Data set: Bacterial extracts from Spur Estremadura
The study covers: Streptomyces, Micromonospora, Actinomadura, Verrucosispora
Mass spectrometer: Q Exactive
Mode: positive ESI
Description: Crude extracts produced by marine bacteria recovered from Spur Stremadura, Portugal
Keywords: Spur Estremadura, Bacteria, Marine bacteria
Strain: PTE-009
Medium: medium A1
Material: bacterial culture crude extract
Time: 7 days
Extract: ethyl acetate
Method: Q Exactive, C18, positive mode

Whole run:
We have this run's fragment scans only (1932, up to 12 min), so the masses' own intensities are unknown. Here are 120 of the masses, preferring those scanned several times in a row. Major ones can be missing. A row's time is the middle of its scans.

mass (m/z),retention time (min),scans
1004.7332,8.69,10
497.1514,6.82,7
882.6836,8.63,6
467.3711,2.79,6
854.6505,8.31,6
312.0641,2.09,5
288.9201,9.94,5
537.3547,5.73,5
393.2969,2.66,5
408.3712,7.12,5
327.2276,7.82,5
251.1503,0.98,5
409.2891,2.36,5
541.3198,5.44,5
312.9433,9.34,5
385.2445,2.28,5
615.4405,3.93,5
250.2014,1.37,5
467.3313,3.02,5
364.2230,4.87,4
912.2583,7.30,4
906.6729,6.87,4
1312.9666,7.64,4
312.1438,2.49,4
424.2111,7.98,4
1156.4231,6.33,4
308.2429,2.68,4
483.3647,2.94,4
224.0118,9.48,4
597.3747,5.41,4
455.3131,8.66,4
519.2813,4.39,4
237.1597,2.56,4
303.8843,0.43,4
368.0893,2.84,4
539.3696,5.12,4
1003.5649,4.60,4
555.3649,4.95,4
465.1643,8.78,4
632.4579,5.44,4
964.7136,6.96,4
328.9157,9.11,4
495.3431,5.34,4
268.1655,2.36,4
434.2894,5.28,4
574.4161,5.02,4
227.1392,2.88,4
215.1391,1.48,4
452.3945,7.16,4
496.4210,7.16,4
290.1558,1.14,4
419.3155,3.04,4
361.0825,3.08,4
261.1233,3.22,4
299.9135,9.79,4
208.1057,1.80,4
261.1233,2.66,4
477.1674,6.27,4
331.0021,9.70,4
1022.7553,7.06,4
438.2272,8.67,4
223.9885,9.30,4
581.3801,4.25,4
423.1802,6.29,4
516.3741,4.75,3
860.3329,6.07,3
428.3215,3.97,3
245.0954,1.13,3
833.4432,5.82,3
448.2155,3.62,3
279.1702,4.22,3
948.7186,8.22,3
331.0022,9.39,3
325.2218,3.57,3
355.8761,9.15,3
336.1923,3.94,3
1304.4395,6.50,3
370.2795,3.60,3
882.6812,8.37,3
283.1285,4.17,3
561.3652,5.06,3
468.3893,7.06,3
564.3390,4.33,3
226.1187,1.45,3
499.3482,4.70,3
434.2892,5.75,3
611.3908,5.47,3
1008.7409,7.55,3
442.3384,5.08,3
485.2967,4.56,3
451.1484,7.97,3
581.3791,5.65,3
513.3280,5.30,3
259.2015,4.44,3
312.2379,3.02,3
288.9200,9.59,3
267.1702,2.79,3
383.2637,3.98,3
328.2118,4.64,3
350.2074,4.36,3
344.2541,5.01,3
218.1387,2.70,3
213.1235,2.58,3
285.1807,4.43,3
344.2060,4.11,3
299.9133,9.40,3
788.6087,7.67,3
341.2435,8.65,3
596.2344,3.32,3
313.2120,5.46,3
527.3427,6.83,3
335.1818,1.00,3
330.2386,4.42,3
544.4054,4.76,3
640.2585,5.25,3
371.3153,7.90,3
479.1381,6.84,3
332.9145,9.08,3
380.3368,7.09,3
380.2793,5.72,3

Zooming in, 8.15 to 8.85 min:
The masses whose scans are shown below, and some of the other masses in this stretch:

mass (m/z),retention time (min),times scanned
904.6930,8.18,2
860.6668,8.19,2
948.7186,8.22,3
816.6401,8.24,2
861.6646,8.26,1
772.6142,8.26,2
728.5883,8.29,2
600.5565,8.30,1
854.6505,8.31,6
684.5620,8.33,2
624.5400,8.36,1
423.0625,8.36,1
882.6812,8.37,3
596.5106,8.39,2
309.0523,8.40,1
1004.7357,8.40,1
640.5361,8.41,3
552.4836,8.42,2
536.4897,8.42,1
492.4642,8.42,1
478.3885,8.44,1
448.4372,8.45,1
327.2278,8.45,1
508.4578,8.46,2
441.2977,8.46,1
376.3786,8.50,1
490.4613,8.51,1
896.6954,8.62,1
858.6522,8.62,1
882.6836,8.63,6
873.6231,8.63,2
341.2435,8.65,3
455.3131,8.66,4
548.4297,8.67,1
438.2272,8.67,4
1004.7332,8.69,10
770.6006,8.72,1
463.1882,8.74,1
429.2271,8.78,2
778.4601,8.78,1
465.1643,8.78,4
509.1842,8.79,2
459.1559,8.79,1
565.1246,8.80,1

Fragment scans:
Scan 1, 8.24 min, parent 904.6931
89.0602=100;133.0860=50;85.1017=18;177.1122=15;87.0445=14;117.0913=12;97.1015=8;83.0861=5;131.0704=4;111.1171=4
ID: Fragment formulas: 133.0860 C6H13O3+, 89.0602 C4H9O2+, 85.1017 C6H13+. Ion C46H98NO15+, likely [M+NH4]+ of C46H94O15; structure open. Estimated probability 0.88.
Chance of each structure for C46H94O15 [M+NH4]+: 0.48 CCCCCCCCCCCCCCCCCCOCCOCCOCCOCCOCCOCCOCCOCCOCCOCCOCCOCCOCCOCCO; 0.52 none of these

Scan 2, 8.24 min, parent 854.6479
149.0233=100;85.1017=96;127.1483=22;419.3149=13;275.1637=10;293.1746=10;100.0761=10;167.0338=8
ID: Tentatively Diisononyl phthalate, CC(C)CCCCCCOC(=O)c1ccccc1C(=O)OCCCCCCC(C)C or a related isomer (C26H42O4, [2M+NH4]+). This ion alone may not settle the call. Estimated probability 0.52.

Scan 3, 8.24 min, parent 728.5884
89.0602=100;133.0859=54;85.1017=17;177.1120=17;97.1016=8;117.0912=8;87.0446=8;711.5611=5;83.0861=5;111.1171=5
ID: Tentatively CCCCCCCCCCCCCCCCCCOCCOCCOCCOCCOCCOCCOCCOCCOCCOCCO or a related isomer (C38H78O11, [M+NH4]+). Estimated probability 0.53. Class: Organooxygen compounds.

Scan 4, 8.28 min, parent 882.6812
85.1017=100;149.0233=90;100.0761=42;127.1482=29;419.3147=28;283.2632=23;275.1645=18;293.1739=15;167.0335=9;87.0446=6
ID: Ion C54H92NO8+, likely [2M+NH4]+ of C27H44O4; structure open. This ion alone may not settle the call. Estimated probability 0.72.

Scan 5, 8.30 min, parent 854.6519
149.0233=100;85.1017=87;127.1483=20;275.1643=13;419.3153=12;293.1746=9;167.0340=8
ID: Fragments with one fitting formula: 127.1483 C9H19+, 85.1017 C6H13+. No formula scored well. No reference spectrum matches.

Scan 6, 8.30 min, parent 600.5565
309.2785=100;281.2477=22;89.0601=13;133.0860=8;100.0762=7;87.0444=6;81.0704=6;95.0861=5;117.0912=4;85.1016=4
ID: Fragments: 309.2785 C20H37O2+, 281.2477 C18H33O2+, 87.0444 C4H7O2+. Ion C36H74NO5+, likely [M+NH4]+ of C36H70O5; structure open. Estimated probability 0.79.

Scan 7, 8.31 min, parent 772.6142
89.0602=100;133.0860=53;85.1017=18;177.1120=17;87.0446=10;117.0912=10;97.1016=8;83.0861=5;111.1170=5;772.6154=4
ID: Tentatively CCCCCCCCCCCCCCCCCCOCCOCCOCCOCCOCCOCCOCCOCCOCCOCCOCCO or a related isomer (C40H82O12, [M+NH4]+). Estimated probability 0.52. Class: Organooxygen compounds.

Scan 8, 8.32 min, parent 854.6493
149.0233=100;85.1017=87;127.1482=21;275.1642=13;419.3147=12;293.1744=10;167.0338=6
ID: Tentative composition C52H88NO8+. This ion alone may not settle the call. Estimated probability 0.57.

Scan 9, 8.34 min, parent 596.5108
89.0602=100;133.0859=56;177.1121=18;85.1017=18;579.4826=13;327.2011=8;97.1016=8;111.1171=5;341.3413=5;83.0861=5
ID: Neutral losses: NH3 to 579.4826. Tentatively CCCCCCCCCCCCCCCCCCOCCOCCOCCOCCOCCOCCOCCO or a related isomer (C32H66O8, [M+NH4]+). Estimated probability 0.66. Class: Organooxygen compounds.

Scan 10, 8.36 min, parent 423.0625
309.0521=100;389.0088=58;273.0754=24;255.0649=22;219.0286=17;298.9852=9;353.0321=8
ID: Tentative formulas, best first: C16H15N4O8S+, score 0.10. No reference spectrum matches.

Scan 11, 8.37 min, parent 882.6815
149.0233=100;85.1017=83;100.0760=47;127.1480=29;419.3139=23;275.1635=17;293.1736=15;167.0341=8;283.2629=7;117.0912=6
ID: Ion C54H92NO8+, likely [2M+NH4]+ of C27H44O4; structure open. This ion alone may not settle the call. Estimated probability 0.82.

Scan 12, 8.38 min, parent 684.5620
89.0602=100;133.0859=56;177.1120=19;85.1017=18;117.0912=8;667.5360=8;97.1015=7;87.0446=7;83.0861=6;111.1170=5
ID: Tentatively CCCCCCCCCCCCCCCCCCOCCOCCOCCOCCOCCOCCOCCOCCOCCO or a related isomer (C36H74O10, [M+NH4]+). Estimated probability 0.54. Class: Organooxygen compounds.

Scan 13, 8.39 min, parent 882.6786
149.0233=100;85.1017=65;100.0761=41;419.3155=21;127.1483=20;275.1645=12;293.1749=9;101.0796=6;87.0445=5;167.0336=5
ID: Ion C54H92NO8+, likely [2M+NH4]+ of C27H44O4; structure open. This ion alone may not settle the call. Estimated probability 0.70.

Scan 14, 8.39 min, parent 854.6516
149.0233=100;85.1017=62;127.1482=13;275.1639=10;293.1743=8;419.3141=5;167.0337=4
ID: Tentatively Diisononyl phthalate, CC(C)CCCCCCOC(=O)c1ccccc1C(=O)OCCCCCCC(C)C or a related isomer (C26H42O4, [2M+NH4]+). This ion alone may not settle the call. Estimated probability 0.53.

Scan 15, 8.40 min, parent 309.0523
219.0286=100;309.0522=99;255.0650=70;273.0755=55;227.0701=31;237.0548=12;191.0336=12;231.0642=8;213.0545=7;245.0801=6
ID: Neutral losses: HCl to 273.0755. Tentatively 3-chloro-6,8-dihydroxy-8-alpha-lapachone, CC1(C)OC2=C(CC1Cl)C(=O)c1c(O)cc(O)cc1C2=O or a related isomer (C15H13ClO5, [M+H]+). Estimated probability 0.52.
Chance of each structure for C15H13ClO5 [M+H]+: 0.19 3-chloro-6,8-dihydroxy-8-alpha-lapachone, CC1(C)OC2=C(CC1Cl)C(=O)c1c(O)cc(O)cc1C2=O; 0.03 CC1(Cl)CC2=C(CC1O)C(=O)c1c(O)ccc(O)c1C2=O; 0.78 none of these

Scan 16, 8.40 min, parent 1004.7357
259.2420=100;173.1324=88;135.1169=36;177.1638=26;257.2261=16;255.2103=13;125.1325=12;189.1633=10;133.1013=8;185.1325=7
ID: Tentative composition C65H98NO7+. Estimated probability 0.54.

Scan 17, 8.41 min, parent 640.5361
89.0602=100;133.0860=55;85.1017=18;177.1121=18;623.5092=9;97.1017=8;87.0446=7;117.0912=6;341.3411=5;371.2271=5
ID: Tentatively CCCCCCCCCCCCCCCCCCOCCOCCOCCOCCOCCOCCOCCOCCO or a related isomer (C34H70O9, [M+NH4]+). Estimated probability 0.63. Class: Organooxygen compounds.

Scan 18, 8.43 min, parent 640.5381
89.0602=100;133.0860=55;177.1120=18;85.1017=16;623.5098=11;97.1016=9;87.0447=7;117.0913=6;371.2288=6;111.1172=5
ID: Neutral losses: NH3 to 623.5098. Assigned ions: 623.5098 C34H71O9+, 371.2288 C16H35O9+, 117.0913 C6H13O2+, 97.1016 C7H13+, 87.0447 C4H7O2+, 85.1017 C6H13+. Tentatively CCCCCCCCCCCCCCCCCCOCCOCCOCCOCCOCCOCCOCCOCCO or a related isomer (C34H70O9, [M+NH4]+). Estimated probability 0.63.

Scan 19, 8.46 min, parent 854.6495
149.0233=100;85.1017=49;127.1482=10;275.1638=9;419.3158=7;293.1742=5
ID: Tentatively Diisononyl phthalate, CC(C)CCCCCCOC(=O)c1ccccc1C(=O)OCCCCCCC(C)C or a related isomer (C26H42O4, [2M+NH4]+). This ion alone may not settle the call. Estimated probability 0.64.

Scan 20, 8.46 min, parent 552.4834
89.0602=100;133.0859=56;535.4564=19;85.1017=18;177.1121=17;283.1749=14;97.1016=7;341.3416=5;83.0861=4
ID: Neutral losses: NH3 to 535.4564. Tentatively CCCCCCCCCCCCCCCCCCOCCOCCOCCOCCOCCOCCO or a related isomer (C30H62O7, [M+NH4]+). Estimated probability 0.56. Class: Organooxygen compounds.

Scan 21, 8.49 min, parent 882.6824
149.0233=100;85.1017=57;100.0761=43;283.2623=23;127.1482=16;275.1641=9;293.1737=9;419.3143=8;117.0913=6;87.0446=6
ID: Ion C54H92NO8+, likely [2M+NH4]+ of C27H44O4; structure open. This ion alone may not settle the call. Estimated probability 0.81.

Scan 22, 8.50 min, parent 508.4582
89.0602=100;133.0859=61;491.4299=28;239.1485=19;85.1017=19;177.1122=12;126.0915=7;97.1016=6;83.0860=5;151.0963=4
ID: Neutral losses: NH3 to 491.4299. Tentatively 2-[2-[2-[2-(2-octadecoxyethoxy)ethoxy]ethoxy]ethoxy]ethanol, CCCCCCCCCCCCCCCCCCOCCOCCOCCOCCOCCO or a related isomer (C28H58O6, [M+NH4]+). Estimated probability 0.60.

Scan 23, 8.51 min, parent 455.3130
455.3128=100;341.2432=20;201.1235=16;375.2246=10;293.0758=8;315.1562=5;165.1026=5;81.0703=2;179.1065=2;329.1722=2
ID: Ion C27H44NaO4+, likely [M+Na]+ of C27H44O4; structure open. This ion alone may not settle the call. Estimated probability 0.83.

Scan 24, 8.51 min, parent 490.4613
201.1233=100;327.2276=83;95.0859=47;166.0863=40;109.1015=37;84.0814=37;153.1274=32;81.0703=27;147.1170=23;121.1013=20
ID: Fragments with one fitting formula: 84.0814 C5H10N+. No formula scored well. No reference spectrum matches.

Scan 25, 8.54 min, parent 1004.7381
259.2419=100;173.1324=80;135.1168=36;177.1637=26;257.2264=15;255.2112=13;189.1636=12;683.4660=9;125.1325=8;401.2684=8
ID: Tentative composition C65H98NO7+. Estimated probability 0.54.

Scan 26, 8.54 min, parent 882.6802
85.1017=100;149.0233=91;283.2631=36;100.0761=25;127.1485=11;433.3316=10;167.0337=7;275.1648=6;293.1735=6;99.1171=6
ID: Ion C54H92NO8+, likely [2M+NH4]+ of C27H44O4; structure open. This ion alone may not settle the call. Estimated probability 0.81.

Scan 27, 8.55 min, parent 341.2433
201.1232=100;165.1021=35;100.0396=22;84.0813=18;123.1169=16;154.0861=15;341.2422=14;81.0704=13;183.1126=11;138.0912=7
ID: Ion C18H33N2O4+, likely [M+H]+ of C18H32N2O4; structure open. Estimated probability 0.83.

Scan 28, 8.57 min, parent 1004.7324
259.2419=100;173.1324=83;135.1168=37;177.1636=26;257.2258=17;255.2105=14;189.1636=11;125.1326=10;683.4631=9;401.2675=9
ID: Tentative composition C65H98NO7+. Estimated probability 0.54.

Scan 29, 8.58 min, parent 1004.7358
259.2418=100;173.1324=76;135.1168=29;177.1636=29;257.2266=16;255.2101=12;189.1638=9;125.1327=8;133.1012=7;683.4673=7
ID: Fragment formulas: 259.2418 C19H31+, 173.1324 C13H17+. Tentative composition C65H98NO7+. Estimated probability 0.54.

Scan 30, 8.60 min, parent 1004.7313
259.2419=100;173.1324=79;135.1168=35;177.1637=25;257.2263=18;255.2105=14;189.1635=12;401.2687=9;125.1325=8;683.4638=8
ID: Tentative composition C65H98NO7+. Estimated probability 0.54.

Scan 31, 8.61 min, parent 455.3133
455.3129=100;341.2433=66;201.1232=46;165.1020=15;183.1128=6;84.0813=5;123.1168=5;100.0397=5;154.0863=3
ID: Ion C27H44NaO4+, likely [M+Na]+ of C27H44O4; structure open. This ion alone may not settle the call. Estimated probability 0.79.

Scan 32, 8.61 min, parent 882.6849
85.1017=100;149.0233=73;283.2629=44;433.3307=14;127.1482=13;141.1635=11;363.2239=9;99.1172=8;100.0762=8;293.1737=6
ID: Ion C54H92NO8+, likely [2M+NH4]+ of C27H44O4; structure open. This ion alone may not settle the call. Estimated probability 0.80.

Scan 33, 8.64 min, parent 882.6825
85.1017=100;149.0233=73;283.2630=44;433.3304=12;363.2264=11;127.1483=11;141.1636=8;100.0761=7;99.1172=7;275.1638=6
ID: Ion C54H92NO8+, likely [2M+NH4]+ of C27H44O4; structure open. This ion alone may not settle the call. Estimated probability 0.78.

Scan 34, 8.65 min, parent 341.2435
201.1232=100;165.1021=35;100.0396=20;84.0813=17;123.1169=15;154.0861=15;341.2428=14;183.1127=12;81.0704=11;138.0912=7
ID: Peaks explained: 201.1232 C9H17N2O3+, 165.1021 C9H13N2O+, 100.0396 C4H6NO2+. Ion C18H33N2O4+, likely [M+H]+ of C18H32N2O4; structure open. Estimated probability 0.83.

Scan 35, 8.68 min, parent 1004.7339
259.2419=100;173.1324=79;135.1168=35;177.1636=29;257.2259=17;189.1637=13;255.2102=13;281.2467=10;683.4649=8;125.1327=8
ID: Assigned ions: 259.2419 C19H31+, 173.1324 C13H17+. Tentative composition C65H98NO7+. Estimated probability 0.54.

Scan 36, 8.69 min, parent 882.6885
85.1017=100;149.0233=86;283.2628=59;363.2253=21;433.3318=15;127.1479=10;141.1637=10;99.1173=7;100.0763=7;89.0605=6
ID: Ion C54H92NO8+, likely [2M+NH4]+ of C27H44O4; structure open. This ion alone may not settle the call. Estimated probability 0.77.

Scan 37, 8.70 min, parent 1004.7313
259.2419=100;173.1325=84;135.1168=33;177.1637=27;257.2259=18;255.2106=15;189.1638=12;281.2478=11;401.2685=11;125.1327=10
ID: Peaks explained: 259.2419 C19H31+, 173.1325 C13H17+, 135.1168 C10H15+. Tentative composition C65H98NO7+. Estimated probability 0.54.

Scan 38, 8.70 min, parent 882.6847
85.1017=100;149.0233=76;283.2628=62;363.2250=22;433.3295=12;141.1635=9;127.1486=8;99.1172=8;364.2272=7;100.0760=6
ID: Tentative composition C54H92NO8+. This ion alone may not settle the call. Estimated probability 0.75.

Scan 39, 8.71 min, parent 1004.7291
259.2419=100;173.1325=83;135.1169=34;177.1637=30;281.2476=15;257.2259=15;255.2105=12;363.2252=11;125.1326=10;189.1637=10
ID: Fragment formulas: 259.2419 C19H31+, 177.1637 C13H21+, 173.1325 C13H17+, 135.1169 C10H15+. Tentative composition C65H98NO7+. Estimated probability 0.54.

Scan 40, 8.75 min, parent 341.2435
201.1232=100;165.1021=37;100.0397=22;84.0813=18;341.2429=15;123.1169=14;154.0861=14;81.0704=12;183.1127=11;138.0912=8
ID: Ion C18H33N2O4+, likely [M+H]+ of C18H32N2O4; structure open. Estimated probability 0.83.

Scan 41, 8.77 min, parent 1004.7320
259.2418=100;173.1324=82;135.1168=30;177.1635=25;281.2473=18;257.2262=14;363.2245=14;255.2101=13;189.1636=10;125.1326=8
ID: Tentative composition C65H98NO7+. Estimated probability 0.54.

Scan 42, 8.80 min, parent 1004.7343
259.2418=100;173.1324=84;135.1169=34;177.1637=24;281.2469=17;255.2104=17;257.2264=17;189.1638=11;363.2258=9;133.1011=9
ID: Tentative composition C65H98NO7+. Estimated probability 0.54.

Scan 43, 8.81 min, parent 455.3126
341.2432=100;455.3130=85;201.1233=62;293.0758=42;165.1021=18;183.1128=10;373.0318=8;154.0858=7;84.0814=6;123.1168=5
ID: Ion C27H44NaO4+, likely [M+Na]+ of C27H44O4; structure open. This ion alone may not settle the call. Estimated probability 0.75.

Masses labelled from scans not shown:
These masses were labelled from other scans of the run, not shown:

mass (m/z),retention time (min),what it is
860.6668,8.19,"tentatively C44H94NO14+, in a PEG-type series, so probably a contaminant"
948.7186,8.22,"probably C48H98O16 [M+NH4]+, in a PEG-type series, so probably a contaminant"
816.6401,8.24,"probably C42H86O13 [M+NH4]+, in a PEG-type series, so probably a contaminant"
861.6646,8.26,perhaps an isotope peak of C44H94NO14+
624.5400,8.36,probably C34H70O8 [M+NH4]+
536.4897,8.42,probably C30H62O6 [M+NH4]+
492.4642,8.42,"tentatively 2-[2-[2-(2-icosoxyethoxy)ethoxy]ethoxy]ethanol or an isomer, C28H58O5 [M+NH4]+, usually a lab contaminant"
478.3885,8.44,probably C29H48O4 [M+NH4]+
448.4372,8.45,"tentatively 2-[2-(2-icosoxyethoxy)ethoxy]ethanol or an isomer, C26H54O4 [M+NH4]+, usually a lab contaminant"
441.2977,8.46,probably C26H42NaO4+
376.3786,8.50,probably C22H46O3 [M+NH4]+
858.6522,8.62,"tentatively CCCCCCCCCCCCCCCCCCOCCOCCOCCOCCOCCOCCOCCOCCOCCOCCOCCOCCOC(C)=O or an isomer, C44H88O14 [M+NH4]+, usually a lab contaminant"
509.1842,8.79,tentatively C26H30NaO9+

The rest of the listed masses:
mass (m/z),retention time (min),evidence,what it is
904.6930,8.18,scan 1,"probably C46H94O15 [M+NH4]+, in a PEG-type series, so probably a contaminant"
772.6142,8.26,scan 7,"tentatively CCCCCCCCCCCCCCCCCCOCCOCCOCCOCCOCCOCCOCCOCCOCCOCCOCCO or an isomer, C40H82O12 [M+NH4]+, usually a lab contaminant"
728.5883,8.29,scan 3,"tentatively CCCCCCCCCCCCCCCCCCOCCOCCOCCOCCOCCOCCOCCOCCOCCOCCO or an isomer, C38H78O11 [M+NH4]+, usually a lab contaminant"
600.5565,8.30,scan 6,probably C36H70O5 [M+NH4]+
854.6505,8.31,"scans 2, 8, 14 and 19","tentatively Diisononyl phthalate or an isomer, C26H42O4 [2M+NH4]+, usually a lab contaminant"
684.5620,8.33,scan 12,"tentatively CCCCCCCCCCCCCCCCCCOCCOCCOCCOCCOCCOCCOCCOCCOCCO or an isomer, C36H74O10 [M+NH4]+, usually a lab contaminant"
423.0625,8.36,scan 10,unknown
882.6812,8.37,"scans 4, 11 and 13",probably C27H44O4 [2M+NH4]+
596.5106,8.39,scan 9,"tentatively CCCCCCCCCCCCCCCCCCOCCOCCOCCOCCOCCOCCOCCO or an isomer, C32H66O8 [M+NH4]+, usually a lab contaminant"
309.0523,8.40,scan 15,"tentatively 3-chloro-6,8-dihydroxy-8-alpha-lapachone or an isomer, C15H13ClO5 [M+H]+"
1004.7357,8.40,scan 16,tentatively C65H98NO7+
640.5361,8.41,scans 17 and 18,"tentatively CCCCCCCCCCCCCCCCCCOCCOCCOCCOCCOCCOCCOCCOCCO or an isomer, C34H70O9 [M+NH4]+, usually a lab contaminant"
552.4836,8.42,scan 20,"tentatively CCCCCCCCCCCCCCCCCCOCCOCCOCCOCCOCCOCCO or an isomer, C30H62O7 [M+NH4]+, usually a lab contaminant"
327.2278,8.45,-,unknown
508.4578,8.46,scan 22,"tentatively 2-[2-[2-[2-(2-octadecoxyethoxy)ethoxy]ethoxy]ethoxy]ethanol or an isomer, C28H58O6 [M+NH4]+, usually a lab contaminant"
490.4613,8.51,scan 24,unknown
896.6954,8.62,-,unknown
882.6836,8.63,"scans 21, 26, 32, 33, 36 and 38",probably C27H44O4 [2M+NH4]+
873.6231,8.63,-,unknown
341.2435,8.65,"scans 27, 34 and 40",probably C18H32N2O4 [M+H]+
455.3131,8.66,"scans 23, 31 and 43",probably C27H44O4 [M+Na]+
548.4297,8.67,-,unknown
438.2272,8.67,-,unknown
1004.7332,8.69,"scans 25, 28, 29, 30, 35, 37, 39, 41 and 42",tentatively C65H98NO7+
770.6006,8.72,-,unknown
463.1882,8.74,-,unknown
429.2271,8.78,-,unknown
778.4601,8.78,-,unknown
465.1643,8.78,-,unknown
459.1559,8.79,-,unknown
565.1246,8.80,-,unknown